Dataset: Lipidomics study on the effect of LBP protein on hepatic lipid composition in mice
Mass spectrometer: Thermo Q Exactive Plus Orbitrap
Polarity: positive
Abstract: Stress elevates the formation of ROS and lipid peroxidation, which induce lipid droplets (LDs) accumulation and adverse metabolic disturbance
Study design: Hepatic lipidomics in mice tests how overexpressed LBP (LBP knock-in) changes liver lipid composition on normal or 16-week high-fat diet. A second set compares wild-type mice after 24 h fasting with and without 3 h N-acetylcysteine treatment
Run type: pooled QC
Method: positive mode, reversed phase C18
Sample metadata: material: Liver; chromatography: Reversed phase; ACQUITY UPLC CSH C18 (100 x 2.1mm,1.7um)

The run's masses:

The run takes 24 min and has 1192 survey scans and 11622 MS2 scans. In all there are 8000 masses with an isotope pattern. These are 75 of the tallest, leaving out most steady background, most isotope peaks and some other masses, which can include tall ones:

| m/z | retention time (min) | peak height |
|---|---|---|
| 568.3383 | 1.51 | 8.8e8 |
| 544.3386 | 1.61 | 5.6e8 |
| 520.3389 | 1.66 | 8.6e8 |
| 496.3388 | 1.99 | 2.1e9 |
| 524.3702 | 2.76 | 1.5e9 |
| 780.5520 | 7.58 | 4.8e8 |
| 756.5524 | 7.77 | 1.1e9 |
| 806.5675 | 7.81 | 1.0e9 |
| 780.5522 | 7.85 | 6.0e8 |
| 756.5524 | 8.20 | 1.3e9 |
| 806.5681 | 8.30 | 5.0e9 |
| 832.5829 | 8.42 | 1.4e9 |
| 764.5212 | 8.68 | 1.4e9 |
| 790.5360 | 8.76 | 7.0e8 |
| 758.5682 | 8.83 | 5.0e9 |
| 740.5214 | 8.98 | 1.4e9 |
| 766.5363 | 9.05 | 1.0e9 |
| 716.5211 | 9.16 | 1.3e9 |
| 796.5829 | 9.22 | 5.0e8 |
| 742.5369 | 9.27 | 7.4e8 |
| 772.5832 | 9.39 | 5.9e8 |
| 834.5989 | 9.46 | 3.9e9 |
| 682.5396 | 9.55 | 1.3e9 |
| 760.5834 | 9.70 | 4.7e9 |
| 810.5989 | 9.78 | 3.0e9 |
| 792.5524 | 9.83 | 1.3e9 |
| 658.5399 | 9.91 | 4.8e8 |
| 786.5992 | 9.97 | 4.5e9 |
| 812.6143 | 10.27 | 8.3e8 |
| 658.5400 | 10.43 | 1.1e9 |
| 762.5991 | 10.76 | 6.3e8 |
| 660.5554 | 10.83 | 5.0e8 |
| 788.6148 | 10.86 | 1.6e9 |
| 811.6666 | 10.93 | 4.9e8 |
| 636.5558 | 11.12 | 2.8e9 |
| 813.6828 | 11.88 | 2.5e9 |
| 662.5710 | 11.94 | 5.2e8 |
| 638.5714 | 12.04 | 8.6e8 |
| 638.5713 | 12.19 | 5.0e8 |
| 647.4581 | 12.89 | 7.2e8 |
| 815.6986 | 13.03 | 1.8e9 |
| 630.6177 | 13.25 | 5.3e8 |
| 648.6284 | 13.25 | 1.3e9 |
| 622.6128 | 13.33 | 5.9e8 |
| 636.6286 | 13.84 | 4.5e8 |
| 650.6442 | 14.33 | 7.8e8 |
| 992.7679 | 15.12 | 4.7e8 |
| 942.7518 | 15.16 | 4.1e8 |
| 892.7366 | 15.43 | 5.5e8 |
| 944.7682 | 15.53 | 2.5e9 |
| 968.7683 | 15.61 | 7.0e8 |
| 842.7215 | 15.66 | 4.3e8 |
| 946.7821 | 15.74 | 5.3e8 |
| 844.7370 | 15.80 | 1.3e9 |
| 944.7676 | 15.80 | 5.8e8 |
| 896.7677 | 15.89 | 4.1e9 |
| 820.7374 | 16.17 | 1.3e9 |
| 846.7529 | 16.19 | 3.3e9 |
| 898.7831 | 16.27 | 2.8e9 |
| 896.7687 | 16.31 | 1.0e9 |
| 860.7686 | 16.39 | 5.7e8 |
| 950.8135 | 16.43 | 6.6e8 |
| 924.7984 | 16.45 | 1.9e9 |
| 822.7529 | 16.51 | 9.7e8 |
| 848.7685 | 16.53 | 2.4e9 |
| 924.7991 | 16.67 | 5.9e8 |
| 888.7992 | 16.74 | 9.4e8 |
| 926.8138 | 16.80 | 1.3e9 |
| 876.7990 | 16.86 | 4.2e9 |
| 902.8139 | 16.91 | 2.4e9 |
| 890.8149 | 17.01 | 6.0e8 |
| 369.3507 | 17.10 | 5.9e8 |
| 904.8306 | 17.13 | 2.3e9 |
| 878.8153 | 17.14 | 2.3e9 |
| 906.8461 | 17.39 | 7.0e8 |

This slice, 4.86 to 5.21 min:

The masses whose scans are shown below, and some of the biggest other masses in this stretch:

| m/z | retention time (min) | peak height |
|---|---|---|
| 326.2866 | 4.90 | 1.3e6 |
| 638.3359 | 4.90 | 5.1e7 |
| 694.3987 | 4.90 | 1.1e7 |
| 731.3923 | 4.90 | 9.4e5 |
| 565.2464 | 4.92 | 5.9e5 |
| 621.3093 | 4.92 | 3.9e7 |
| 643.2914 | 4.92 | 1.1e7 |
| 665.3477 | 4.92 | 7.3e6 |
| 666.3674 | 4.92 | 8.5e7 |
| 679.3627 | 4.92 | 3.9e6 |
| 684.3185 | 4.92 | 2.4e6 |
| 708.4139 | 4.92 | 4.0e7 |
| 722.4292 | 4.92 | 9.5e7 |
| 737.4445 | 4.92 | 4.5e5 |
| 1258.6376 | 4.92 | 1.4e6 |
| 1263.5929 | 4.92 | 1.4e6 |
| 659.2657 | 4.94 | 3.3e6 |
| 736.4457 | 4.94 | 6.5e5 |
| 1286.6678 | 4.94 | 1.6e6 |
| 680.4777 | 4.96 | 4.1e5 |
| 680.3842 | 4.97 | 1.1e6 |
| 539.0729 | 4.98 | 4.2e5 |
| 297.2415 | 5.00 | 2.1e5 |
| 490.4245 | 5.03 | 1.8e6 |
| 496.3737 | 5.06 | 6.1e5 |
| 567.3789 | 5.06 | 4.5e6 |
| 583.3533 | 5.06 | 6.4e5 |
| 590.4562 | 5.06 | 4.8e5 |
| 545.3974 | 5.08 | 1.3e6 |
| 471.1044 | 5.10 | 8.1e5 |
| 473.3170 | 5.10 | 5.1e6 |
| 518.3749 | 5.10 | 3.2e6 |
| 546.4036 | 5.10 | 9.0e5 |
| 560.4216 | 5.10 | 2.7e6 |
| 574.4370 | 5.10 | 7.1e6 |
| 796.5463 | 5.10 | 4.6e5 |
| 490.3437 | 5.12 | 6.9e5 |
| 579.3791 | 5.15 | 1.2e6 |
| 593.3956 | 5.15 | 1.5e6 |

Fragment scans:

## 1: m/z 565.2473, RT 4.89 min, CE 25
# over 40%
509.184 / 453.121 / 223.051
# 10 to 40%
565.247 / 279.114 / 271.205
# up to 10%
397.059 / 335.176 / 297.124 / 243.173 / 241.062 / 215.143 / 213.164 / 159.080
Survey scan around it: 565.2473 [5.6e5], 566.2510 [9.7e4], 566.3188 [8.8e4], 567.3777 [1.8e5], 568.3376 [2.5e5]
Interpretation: Ion formula probably C29H43O7P2+. Estimated probability 0.58.
Peaks:
- 215.143 C15H19O+
- 223.051 C11H12O3P+
- 241.062 C11H14O4P+
- 279.114 C8H25O6P2+
- 335.176 C12H33O6P2+
- 397.059 C17H19O7P2+
- 453.121 C21H27O7P2+
- 509.184 C25H35O7P2+
- 565.247 precursor

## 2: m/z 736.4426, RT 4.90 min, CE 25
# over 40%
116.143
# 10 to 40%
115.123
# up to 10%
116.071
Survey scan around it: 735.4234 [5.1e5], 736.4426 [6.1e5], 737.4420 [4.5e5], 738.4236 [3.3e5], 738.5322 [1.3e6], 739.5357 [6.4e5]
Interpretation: By mass alone: 116.143 C7H18N+, 115.123 C6H15N2+.

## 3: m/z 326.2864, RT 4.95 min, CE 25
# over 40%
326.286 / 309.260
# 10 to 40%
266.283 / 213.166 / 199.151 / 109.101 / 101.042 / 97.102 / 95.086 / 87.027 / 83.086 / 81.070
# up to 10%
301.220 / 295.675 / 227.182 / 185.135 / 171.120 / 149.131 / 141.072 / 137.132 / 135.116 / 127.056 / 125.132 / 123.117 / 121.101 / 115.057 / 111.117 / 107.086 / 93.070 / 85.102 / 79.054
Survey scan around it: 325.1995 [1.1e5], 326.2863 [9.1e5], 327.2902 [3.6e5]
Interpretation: Mass differences fit NH3 to 309.260. By mass alone: 123.117 C9H15+, 121.101 C9H13+, 111.117 C8H15+, 109.101 C8H13+, 107.086 C8H11+, 97.102 C7H13+, 95.086 C7H11+, 93.070 C7H9+, 83.086 C6H11+, 81.070 C6H9+.

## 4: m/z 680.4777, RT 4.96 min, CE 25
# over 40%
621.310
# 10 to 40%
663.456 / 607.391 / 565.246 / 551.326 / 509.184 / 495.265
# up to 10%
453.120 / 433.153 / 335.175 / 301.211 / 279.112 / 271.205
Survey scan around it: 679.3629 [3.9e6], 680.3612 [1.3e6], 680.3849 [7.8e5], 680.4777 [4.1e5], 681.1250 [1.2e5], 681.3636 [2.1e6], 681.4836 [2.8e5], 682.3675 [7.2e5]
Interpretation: Ion formula probably C42H67NO4P+. This ion alone may not settle the call. Much of the strong signal is not assigned to this ion. The spectrum may be mixed.

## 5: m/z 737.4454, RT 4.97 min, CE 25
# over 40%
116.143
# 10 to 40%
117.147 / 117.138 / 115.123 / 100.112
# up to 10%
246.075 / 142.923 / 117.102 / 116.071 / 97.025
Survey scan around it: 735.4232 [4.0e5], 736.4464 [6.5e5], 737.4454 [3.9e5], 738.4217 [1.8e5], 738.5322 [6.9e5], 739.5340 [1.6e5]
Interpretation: By mass alone: 117.138 C6H17N2+, 117.102 C5H13N2O+, 116.143 C7H18N+, 115.123 C6H15N2+, 100.112 C6H14N+.

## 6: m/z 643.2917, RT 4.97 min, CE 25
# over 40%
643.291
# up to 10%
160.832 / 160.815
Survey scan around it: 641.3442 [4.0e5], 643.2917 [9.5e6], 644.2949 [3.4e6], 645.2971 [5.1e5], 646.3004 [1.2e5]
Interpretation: Ion formula C33H50NaO7P2+; adduct and structure open. This ion alone may not settle the call.

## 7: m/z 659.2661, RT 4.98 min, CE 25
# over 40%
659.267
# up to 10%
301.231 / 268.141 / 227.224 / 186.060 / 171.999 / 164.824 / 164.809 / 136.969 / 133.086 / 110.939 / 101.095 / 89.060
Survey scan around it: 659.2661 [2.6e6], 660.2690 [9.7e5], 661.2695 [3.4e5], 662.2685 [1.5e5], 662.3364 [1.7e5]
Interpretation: Appears at about the same time as scan 6, and together they fit one molecule, C33H50O7P2, as [M+Na]+ there and [M+K]+ here. That would make the ion C33H50KO7P2+.

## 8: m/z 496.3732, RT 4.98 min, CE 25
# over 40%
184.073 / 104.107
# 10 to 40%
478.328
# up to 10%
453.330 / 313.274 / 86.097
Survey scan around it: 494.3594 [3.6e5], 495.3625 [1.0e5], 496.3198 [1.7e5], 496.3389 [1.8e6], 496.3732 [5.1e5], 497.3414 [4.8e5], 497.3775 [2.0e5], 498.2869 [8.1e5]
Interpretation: A weak lead: LPC O-17:0, C25H54NO6P, [M+H]+. Estimated probability 0.57. The spectrum may be mixed.
Peaks:
- 86.097 C5H12N+
- 104.107 C5H14NO+
- 184.073 C5H15NO4P+

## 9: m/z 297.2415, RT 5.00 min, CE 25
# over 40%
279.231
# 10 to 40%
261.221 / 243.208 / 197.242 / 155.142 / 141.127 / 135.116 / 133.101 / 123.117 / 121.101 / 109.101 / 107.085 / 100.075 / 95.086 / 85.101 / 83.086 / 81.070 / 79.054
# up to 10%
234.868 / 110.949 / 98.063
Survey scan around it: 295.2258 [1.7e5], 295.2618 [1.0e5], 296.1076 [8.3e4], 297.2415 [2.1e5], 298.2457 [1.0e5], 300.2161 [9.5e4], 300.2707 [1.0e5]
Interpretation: Mass differences fit 2 H2O to 261.221. By mass alone: 135.116 C10H15+, 123.117 C9H15+, 121.101 C9H13+, 109.101 C8H13+, 107.085 C8H11+, 95.086 C7H11+, 85.101 C6H13+, 83.086 C6H11+, 81.070 C6H9+, 79.054 C6H7+.

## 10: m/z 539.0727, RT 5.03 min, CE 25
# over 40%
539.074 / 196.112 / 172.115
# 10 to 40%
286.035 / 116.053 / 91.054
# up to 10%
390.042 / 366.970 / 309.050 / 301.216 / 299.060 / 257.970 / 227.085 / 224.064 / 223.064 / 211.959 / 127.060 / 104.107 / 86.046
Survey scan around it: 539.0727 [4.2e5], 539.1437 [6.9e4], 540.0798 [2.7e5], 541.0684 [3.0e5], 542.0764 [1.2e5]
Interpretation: By mass alone: 104.107 C5H14NO+, 91.054 C7H7+.

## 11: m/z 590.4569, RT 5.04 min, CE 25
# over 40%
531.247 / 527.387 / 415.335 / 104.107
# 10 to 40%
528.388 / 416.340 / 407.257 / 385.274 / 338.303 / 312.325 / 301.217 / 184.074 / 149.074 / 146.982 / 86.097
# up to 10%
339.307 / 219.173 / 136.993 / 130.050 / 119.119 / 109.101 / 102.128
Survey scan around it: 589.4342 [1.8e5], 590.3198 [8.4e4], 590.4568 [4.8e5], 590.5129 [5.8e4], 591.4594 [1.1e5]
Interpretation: By mass alone: 104.107 C5H14NO+, 102.128 C6H16N+, 86.097 C5H12N+.

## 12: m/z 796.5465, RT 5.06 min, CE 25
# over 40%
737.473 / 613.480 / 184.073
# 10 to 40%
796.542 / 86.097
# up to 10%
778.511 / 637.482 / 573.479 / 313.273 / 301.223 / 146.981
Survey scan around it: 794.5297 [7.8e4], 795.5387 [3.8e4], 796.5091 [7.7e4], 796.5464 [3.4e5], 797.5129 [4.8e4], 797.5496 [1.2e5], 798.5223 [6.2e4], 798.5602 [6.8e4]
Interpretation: Ion formula probably C42H80NNaO9P+. This ion alone may not settle the call. Estimated probability 0.57.
Peaks:
- 86.097 C5H12N+
- 146.981 C2H5NaO4P+
- 737.473 C39H71NaO9P+
- 796.542 precursor

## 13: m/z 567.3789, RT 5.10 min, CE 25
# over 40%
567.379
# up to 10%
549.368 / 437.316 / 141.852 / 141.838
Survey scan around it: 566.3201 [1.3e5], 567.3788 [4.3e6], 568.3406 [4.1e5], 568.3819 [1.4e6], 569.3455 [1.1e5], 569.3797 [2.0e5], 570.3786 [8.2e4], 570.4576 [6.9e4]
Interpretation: C29H56N2NaO5S+; most likely C29H56N2O5S as [M+Na]+. No structure assigned. This ion alone may not settle the call. Estimated probability 0.89.
Peaks:
- 549.368 C29H54N2NaO4S+
- 567.379 precursor

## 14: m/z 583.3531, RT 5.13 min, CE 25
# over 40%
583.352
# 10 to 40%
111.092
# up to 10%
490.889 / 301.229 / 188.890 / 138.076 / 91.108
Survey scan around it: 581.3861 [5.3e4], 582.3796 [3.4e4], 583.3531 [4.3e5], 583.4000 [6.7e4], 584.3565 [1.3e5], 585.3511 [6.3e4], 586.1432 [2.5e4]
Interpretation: Elutes with scan 13, and the two masses fit one molecule, C29H56N2O5S, as [M+Na]+ there and [M+K]+ here. That would make the ion C29H56KN2O5S+.
Peaks:
- 111.092 C6H11N2+
- 138.076 C4H12NO4+
- 583.352 precursor

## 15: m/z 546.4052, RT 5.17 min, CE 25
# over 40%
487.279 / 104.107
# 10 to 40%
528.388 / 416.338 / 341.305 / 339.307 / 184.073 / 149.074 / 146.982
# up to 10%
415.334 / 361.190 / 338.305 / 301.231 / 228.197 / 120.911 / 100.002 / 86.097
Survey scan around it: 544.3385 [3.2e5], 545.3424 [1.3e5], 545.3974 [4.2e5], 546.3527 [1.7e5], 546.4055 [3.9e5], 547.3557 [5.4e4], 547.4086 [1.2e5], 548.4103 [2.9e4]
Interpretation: By mass alone: 104.107 C5H14NO+, 86.097 C5H12N+.

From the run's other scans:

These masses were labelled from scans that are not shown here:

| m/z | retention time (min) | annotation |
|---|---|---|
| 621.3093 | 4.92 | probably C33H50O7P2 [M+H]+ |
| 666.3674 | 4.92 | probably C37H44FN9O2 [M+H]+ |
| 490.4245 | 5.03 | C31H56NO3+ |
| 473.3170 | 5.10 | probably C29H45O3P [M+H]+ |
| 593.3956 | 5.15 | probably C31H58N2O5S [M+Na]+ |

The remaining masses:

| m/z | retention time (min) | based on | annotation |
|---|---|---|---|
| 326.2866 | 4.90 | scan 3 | no label |
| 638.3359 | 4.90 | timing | probably [M+NH4]+ of the molecule that gives 621.3093 (C33H50O7P2) |
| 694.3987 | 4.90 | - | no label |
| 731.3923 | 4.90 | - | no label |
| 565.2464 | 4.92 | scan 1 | tentatively C29H43O7P2+ |
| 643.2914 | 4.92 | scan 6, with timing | probably [M+Na]+ of the molecule that gives 621.3093 (C33H50O7P2) |
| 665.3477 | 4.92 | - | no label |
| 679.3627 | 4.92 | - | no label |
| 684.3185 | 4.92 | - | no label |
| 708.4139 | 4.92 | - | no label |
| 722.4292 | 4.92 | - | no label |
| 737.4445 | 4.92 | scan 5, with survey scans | probably an isotope peak of 736.4457 |
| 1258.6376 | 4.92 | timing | probably [2M+NH4]+ of the molecule that gives 621.3093 (C33H50O7P2) |
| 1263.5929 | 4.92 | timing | probably [2M+Na]+ of the molecule that gives 621.3093 (C33H50O7P2) |
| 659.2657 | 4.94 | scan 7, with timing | probably [M+K]+ of the molecule that gives 621.3093 (C33H50O7P2) |
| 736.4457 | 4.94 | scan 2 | no label |
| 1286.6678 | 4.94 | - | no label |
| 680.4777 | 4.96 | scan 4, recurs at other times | tentatively C42H67NO4P+ (the spectrum may be mixed) (perhaps background, or a peak's tail) |
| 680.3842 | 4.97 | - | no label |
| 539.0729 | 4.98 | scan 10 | no label |
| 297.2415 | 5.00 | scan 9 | no label |
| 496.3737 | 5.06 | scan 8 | tentatively LPC O-17:0, C25H54NO6P [M+H]+ (the spectrum may be mixed) |
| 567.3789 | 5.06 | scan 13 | probably C29H56N2O5S [M+Na]+ |
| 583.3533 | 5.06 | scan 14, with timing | probably [M+K]+ of the molecule that gives 567.3789 (C29H56N2O5S) |
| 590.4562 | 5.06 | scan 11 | no label |
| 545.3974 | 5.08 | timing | probably [M+H]+ of the molecule that gives 567.3789 (C29H56N2O5S) |
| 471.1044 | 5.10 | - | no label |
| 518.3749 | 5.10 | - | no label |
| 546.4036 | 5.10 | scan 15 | no label |
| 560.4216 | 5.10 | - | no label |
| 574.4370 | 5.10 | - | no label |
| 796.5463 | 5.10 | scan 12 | tentatively C42H80NNaO9P+ |
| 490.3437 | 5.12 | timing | probably [M+NH4]+ of the molecule that gives 473.3170 (C29H45O3P) |
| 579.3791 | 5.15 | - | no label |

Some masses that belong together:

- At 4.92 min, 6 masses probably come from one molecule, C33H50O7P2: 621.3093 [M+H]+, 643.2914 [M+Na]+, 638.3359 [M+NH4]+, 659.2657 [M+K]+, 1263.5929 [2M+Na]+ and 1258.6376 [2M+NH4]+.
- At 5.06 min, 3 masses probably come from one molecule, C29H56N2O5S: 567.3789 [M+Na]+, 545.3974 [M+H]+ and 583.3533 [M+K]+.
- At 5.10 min, 2 masses probably come from one molecule, C29H45O3P: 473.3170 [M+H]+ and 490.3437 [M+NH4]+.